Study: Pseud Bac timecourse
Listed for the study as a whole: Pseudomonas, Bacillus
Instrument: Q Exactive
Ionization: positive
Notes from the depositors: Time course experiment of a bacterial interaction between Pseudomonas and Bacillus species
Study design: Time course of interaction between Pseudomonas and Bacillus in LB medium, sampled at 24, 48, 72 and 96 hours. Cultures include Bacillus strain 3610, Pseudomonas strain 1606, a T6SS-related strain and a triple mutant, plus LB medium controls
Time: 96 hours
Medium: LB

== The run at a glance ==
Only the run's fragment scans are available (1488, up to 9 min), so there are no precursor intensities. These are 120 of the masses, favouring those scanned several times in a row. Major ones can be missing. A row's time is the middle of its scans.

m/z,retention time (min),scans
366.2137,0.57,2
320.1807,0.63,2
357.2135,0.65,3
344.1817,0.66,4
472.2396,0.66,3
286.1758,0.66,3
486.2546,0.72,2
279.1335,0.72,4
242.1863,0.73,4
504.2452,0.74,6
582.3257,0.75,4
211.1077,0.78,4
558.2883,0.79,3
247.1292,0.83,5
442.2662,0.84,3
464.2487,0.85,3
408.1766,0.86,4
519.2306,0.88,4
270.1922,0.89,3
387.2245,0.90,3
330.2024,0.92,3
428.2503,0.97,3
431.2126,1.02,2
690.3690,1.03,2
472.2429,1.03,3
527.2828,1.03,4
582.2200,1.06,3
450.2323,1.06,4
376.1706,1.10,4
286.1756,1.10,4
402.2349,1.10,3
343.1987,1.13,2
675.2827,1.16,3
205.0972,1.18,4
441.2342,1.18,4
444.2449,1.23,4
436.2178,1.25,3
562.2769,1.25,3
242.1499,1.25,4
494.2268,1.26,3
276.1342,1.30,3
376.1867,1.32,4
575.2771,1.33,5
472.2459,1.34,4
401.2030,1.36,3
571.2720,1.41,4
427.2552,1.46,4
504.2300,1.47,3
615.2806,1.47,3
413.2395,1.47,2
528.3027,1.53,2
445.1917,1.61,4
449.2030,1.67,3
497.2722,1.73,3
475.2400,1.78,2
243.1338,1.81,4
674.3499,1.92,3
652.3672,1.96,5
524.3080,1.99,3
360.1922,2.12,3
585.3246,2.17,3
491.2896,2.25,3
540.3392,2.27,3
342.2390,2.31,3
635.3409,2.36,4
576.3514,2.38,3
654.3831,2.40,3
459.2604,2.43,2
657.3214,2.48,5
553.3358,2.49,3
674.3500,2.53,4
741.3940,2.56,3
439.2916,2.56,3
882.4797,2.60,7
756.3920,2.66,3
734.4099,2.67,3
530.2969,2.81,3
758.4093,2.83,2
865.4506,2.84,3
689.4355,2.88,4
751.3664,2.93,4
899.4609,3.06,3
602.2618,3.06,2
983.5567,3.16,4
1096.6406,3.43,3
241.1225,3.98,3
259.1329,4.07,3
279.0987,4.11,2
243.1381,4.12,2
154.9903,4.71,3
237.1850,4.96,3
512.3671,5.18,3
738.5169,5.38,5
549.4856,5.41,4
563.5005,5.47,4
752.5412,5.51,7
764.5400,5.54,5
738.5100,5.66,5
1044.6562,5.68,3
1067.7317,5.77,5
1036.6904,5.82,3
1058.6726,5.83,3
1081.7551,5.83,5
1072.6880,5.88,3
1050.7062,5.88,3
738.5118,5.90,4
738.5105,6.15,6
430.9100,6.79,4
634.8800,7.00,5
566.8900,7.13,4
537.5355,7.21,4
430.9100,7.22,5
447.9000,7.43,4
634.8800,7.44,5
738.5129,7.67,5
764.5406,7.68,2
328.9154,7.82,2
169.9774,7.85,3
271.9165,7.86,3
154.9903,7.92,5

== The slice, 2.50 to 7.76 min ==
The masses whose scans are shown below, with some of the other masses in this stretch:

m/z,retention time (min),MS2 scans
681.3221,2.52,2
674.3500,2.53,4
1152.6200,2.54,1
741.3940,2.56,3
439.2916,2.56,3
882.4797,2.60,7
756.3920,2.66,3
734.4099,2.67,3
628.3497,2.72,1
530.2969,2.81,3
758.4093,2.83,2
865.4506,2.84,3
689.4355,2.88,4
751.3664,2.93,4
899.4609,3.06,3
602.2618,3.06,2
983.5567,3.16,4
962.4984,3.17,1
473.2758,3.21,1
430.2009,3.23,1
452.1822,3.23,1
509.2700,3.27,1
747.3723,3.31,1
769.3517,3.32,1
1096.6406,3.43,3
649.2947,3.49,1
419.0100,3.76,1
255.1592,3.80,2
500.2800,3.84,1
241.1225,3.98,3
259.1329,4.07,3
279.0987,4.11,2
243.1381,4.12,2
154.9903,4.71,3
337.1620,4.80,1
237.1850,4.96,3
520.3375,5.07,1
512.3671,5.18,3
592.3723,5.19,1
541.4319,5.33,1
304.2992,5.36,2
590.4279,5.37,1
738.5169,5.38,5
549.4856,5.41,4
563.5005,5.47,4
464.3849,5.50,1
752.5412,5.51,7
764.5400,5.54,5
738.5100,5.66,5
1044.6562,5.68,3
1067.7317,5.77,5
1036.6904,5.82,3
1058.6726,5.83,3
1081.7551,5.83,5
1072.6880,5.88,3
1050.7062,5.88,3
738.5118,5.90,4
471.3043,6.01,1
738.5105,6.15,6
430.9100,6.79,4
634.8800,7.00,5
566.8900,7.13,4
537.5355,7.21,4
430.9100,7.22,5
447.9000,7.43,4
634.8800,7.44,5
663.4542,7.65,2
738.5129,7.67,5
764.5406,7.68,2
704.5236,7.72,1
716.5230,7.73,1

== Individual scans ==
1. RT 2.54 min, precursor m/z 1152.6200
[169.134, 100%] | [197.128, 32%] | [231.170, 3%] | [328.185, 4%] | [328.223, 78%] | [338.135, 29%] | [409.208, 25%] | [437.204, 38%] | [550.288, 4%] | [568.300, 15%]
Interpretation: Best ion formula, uncertain: C52H86N11O18+. This ion alone may not settle the call.

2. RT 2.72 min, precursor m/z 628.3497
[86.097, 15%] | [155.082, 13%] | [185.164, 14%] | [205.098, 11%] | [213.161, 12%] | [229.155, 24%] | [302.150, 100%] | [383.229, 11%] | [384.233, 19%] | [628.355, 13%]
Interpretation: By mass alone: 155.082 C7H11N2O2+, 86.097 C5H12N+. Candidate ion formulas, none certain: C36H46N5O5+ 0.08.

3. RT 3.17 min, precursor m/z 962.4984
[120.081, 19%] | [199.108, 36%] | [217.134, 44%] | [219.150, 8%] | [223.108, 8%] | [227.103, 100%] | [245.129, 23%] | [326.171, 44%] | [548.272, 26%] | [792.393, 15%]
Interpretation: Ion C48H68N9O12+, likely [M+H]+ of C48H67N9O12; structure open. Likely class: Carboxylic acids and derivatives.
Candidates for C48H67N9O12 [M+H]+, with the chance of each:
- CC(NC(=O)C(N)C(C)C)C(=O)N1CCCC1C(=O)NC(Cc1ccccc1)C(=O)N1CCCC1C(=O)NC(CCC(=O)O)C(=O)NC(C(=O)NC(Cc1ccccc1)C(=O)NCC(=O)O)C(C)C (in silico): 0.11
- not listed: 0.89

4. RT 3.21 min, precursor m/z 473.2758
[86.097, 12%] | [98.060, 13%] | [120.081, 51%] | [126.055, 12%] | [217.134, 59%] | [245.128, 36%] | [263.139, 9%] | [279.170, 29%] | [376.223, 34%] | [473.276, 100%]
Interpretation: Ion C25H37N4O5+, likely [M+H]+ of C25H36N4O5; structure open. Likely class: Polypeptides.

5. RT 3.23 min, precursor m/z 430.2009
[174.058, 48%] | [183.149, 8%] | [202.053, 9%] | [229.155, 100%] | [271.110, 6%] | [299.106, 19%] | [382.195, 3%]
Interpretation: Ion C19H32N3O6S+, likely [M+H]+ of C19H31N3O6S; structure open. Likely class: Carboxylic acids and derivatives.

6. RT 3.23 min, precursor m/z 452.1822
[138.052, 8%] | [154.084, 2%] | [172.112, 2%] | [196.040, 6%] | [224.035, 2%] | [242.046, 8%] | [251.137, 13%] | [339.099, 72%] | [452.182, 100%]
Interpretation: Comes out with scan 5, and the two masses fit one molecule, C19H31N3O6S, as [M+H]+ there and [M+Na]+ here. That would make the ion C19H31N3NaO6S+.

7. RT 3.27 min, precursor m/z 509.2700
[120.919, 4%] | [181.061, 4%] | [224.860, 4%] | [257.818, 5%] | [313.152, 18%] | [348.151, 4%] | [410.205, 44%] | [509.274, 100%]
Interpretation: Candidate ion formulas, none certain: C22H41N2O11+ 0.11.

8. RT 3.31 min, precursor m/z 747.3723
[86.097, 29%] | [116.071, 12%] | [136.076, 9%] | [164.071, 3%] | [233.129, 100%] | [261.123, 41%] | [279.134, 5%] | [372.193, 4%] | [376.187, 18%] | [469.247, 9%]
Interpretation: Ion C39H51N6O9+, likely [M+H]+ of C39H50N6O9; structure open. Likely class: Polypeptides.
Candidates for C39H50N6O9 [M+H]+, with the chance of each:
- CC(C)CC(NC(=O)C(Cc1ccccc1)NC(=O)C1CCC(=O)N1)C(=O)N1CCCC1C(=O)NC(Cc1ccc(O)cc1)C(=O)N1CCCC1C(=O)O (in silico): 0.18
- not listed: 0.82

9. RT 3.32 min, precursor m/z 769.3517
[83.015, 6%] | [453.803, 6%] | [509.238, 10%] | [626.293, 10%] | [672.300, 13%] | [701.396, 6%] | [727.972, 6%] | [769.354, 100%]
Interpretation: Comes out with scan 8, and the two masses fit one molecule, C39H50N6O9, as [M+H]+ there and [M+Na]+ here. The ion is then C39H50N6NaO9+.

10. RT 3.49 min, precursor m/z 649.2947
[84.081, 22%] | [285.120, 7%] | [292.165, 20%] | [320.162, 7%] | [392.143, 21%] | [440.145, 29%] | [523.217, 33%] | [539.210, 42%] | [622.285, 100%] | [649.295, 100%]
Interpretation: Precursor loses HCN to 622.285. By mass alone: 84.081 C5H10N+. Candidate ion formulas, none certain: C30H46N2NaO12+ 0.22.

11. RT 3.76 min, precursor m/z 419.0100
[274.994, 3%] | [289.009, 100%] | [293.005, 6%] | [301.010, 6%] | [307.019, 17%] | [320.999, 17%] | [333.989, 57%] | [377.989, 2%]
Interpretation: Candidate ion formulas, none certain: C18H12ClN2O6S+ 0.43.

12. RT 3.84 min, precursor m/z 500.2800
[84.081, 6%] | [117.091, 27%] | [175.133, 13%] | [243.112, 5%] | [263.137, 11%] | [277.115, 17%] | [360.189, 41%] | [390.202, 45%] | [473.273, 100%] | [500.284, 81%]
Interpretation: By mass alone: 117.091 C6H13O2+, 84.081 C5H10N+.

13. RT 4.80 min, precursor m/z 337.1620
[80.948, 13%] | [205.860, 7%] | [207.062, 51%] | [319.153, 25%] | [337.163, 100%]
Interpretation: Composition C16H26NaO6+; not identified further.

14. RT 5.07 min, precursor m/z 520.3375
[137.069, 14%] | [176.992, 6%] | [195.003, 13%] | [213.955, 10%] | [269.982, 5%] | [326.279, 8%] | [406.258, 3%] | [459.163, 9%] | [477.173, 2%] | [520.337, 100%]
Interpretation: Best ion formula, uncertain: C26H47N3NaO6+. This ion alone may not settle the call.

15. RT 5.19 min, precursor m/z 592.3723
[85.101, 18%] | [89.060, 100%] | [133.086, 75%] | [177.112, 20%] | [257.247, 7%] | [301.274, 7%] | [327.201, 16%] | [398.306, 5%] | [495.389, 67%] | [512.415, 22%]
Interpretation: Precursor loses SO3 to 512.415. [M+NH4]+ of C26H54O11S; a weak lead is CCCCCCCCCCCCOCCOCCOCCOCCOCCOCCOCCOS(=O)(=O)O or something close to it. Likely class: Organic sulfuric acids and derivatives.

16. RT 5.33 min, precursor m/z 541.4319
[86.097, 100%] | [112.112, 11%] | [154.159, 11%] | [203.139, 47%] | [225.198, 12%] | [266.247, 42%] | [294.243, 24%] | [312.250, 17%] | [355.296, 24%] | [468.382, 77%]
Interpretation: Ion C29H57N4O5+, likely [M+NH4]+ of C29H53N3O5; structure open.

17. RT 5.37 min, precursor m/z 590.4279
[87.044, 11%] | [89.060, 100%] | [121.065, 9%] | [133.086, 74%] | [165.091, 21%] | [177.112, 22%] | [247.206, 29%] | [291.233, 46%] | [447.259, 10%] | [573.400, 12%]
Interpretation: [M+NH4]+ of C31H56O9; a weak lead is CCCCCCCCCc1ccc(OCCOCCOCCOCCOCCOCCOCCOCCO)cc1 or something close to it.
Candidates for C31H56O9 [M+NH4]+, with the chance of each:
- CCCCCCCCCc1ccc(OCCOCCOCCOCCOCCOCCOCCOCCO)cc1: 0.30
- CCCCCCC(C)(C)c1ccc(OCCOCCOCCOCCOCCOCCOCCOCCO)cc1: 0.20
- not listed: 0.50

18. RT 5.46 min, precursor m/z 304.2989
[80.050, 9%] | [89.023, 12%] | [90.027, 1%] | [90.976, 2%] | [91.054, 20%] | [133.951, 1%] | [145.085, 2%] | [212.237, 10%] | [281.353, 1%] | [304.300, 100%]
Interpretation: Best ion formula, uncertain: C21H38N+.

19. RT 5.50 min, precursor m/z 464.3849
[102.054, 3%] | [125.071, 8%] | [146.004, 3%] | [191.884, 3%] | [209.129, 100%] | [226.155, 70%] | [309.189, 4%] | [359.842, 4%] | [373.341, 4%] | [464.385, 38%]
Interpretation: Ion C27H50N3O3+, likely [M+H]+ of C27H49N3O3; structure open.

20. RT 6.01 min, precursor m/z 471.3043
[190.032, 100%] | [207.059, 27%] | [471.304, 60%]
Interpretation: Candidate ion formulas, none certain: C28H43N2O2S+ 0.27; C22H44N2NaO7+ 0.17.

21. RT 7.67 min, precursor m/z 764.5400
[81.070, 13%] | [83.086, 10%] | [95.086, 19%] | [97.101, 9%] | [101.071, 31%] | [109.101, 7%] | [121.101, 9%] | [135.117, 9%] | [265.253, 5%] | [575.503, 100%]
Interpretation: Fragments are those of a phosphatidylglycerol (or its isomer BMP). Mass fits PG 34:2, C40H75O10P, as [M+NH4]+.

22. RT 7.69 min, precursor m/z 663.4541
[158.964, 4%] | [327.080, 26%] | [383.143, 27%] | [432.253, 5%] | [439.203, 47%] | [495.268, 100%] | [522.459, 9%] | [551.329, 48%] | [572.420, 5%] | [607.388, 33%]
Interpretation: [M+H]+ of Tris(2,4-di-tert-butylphenyl)phosphate (C42H63O4P); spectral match. CC(C)(C)c1ccc(OP(=O)(Oc2ccc(C(C)(C)C)cc2C(C)(C)C)Oc2ccc(C(C)(C)C)cc2C(C)(C)C)c(C(C)(C)C)c1. (Organic acids and derivatives > Organic phosphoric acids and derivatives)

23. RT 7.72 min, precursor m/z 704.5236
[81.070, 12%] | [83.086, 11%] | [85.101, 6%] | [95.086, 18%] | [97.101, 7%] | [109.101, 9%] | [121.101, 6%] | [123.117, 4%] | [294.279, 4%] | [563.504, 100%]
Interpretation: [M+H]+ of PE 33:1, C38H74NO8P (rule-based lipid annotation).

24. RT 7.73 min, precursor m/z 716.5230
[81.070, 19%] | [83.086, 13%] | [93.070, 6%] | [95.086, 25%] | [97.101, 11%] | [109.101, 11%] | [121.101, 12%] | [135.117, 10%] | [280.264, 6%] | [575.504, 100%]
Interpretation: [M+H]+ of PE 34:2, C39H74NO8P (rule-based lipid annotation). Sum composition; the individual chains are not resolved.

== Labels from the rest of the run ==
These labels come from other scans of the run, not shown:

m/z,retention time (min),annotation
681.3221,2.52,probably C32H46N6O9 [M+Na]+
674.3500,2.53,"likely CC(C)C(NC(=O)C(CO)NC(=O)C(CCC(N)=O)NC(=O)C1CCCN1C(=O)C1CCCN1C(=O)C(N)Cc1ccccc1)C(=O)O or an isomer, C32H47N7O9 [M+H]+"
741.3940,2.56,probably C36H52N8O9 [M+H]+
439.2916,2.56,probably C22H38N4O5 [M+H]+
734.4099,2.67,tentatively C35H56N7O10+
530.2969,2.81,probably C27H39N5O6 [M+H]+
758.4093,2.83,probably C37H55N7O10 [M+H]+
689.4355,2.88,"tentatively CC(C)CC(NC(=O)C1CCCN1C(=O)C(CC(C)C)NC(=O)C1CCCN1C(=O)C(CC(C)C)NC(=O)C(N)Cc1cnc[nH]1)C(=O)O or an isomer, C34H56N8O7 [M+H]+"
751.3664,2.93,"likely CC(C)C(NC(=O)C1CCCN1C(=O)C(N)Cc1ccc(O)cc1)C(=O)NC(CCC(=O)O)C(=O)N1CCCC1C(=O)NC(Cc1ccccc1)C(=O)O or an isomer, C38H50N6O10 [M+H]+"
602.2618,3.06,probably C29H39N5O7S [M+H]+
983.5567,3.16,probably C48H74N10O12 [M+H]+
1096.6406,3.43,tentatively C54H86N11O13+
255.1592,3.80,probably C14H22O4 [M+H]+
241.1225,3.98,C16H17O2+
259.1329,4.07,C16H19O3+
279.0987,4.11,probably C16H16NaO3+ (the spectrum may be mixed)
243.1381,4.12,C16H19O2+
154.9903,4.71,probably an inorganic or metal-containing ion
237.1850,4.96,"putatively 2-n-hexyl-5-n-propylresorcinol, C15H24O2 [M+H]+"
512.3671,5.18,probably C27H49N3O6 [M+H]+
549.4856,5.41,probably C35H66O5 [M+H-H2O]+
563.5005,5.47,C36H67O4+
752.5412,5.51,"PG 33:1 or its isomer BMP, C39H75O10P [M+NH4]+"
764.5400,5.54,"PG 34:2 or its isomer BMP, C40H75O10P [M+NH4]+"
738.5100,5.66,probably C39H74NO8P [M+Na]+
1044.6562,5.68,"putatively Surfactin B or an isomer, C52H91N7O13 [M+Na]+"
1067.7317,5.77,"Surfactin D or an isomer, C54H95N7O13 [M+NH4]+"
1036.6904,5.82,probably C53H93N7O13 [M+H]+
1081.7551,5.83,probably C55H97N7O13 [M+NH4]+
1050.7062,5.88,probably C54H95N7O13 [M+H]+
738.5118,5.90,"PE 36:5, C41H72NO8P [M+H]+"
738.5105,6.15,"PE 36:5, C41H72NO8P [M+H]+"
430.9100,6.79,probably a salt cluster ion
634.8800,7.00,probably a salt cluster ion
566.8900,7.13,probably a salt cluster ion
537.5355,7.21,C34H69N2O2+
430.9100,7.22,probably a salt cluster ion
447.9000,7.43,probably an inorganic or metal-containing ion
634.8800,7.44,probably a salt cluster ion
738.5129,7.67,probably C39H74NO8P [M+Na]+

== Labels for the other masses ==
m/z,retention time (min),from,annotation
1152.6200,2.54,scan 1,tentatively C52H86N11O18+
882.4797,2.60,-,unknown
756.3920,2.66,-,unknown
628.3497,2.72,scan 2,unknown
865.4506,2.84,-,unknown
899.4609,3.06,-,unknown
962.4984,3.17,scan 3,probably C48H67N9O12 [M+H]+
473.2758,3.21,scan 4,probably C25H36N4O5 [M+H]+
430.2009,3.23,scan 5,probably C19H31N3O6S [M+H]+
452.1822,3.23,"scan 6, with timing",probably [M+Na]+ of the molecule that gives 430.2009 (C19H31N3O6S)
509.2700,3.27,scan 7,unknown
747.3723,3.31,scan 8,probably C39H50N6O9 [M+H]+
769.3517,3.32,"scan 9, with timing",probably [M+Na]+ of the molecule that gives 747.3723 (C39H50N6O9)
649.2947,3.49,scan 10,unknown
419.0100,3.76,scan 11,unknown
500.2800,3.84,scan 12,unknown
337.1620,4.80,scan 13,C16H26NaO6+
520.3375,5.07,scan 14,tentatively C26H47N3NaO6+
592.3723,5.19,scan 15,"tentatively CCCCCCCCCCCCOCCOCCOCCOCCOCCOCCOCCOS(=O)(=O)O or an isomer, C26H54O11S [M+NH4]+, usually a lab contaminant"
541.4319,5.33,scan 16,probably C29H53N3O5 [M+NH4]+
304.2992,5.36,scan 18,tentatively C21H38N+
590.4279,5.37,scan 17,"tentatively CCCCCCCCCc1ccc(OCCOCCOCCOCCOCCOCCOCCOCCO)cc1 or an isomer, C31H56O9 [M+NH4]+, usually a lab contaminant"
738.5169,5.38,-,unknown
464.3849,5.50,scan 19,probably C27H49N3O3 [M+H]+
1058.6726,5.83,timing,probably [M+Na]+ of the molecule that gives 1036.6904 (C53H93N7O13)
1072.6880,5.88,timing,probably [M+Na]+ of the molecule that gives 1050.7062 (C54H95N7O13)
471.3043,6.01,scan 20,unknown
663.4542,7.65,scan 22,"putatively Tris(2,4-di-tert-butylphenyl)phosphate, C42H63O4P [M+H]+, usually a lab contaminant"
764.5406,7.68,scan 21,"PG 34:2 or its isomer BMP, C40H75O10P [M+NH4]+"
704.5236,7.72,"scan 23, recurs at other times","PE 33:1, C38H74NO8P [M+H]+ (perhaps background, or a peak's tail)"
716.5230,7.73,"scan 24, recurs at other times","PE 34:2, C39H74NO8P [M+H]+ (perhaps background, or a peak's tail)"

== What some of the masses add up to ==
- At 3.23 min, 2 masses probably come from one molecule, C19H31N3O6S: 430.2009 [M+H]+ and 452.1822 [M+Na]+.
- At 3.31 min, 2 masses probably come from one molecule, C39H50N6O9: 747.3723 [M+H]+ and 769.3517 [M+Na]+.
- At 5.82 min, 2 masses probably come from one molecule, C53H93N7O13: 1036.6904 [M+H]+ and 1058.6726 [M+Na]+.
- At 5.88 min, 2 masses probably come from one molecule, C54H95N7O13: 1050.7062 [M+H]+ and 1072.6880 [M+Na]+.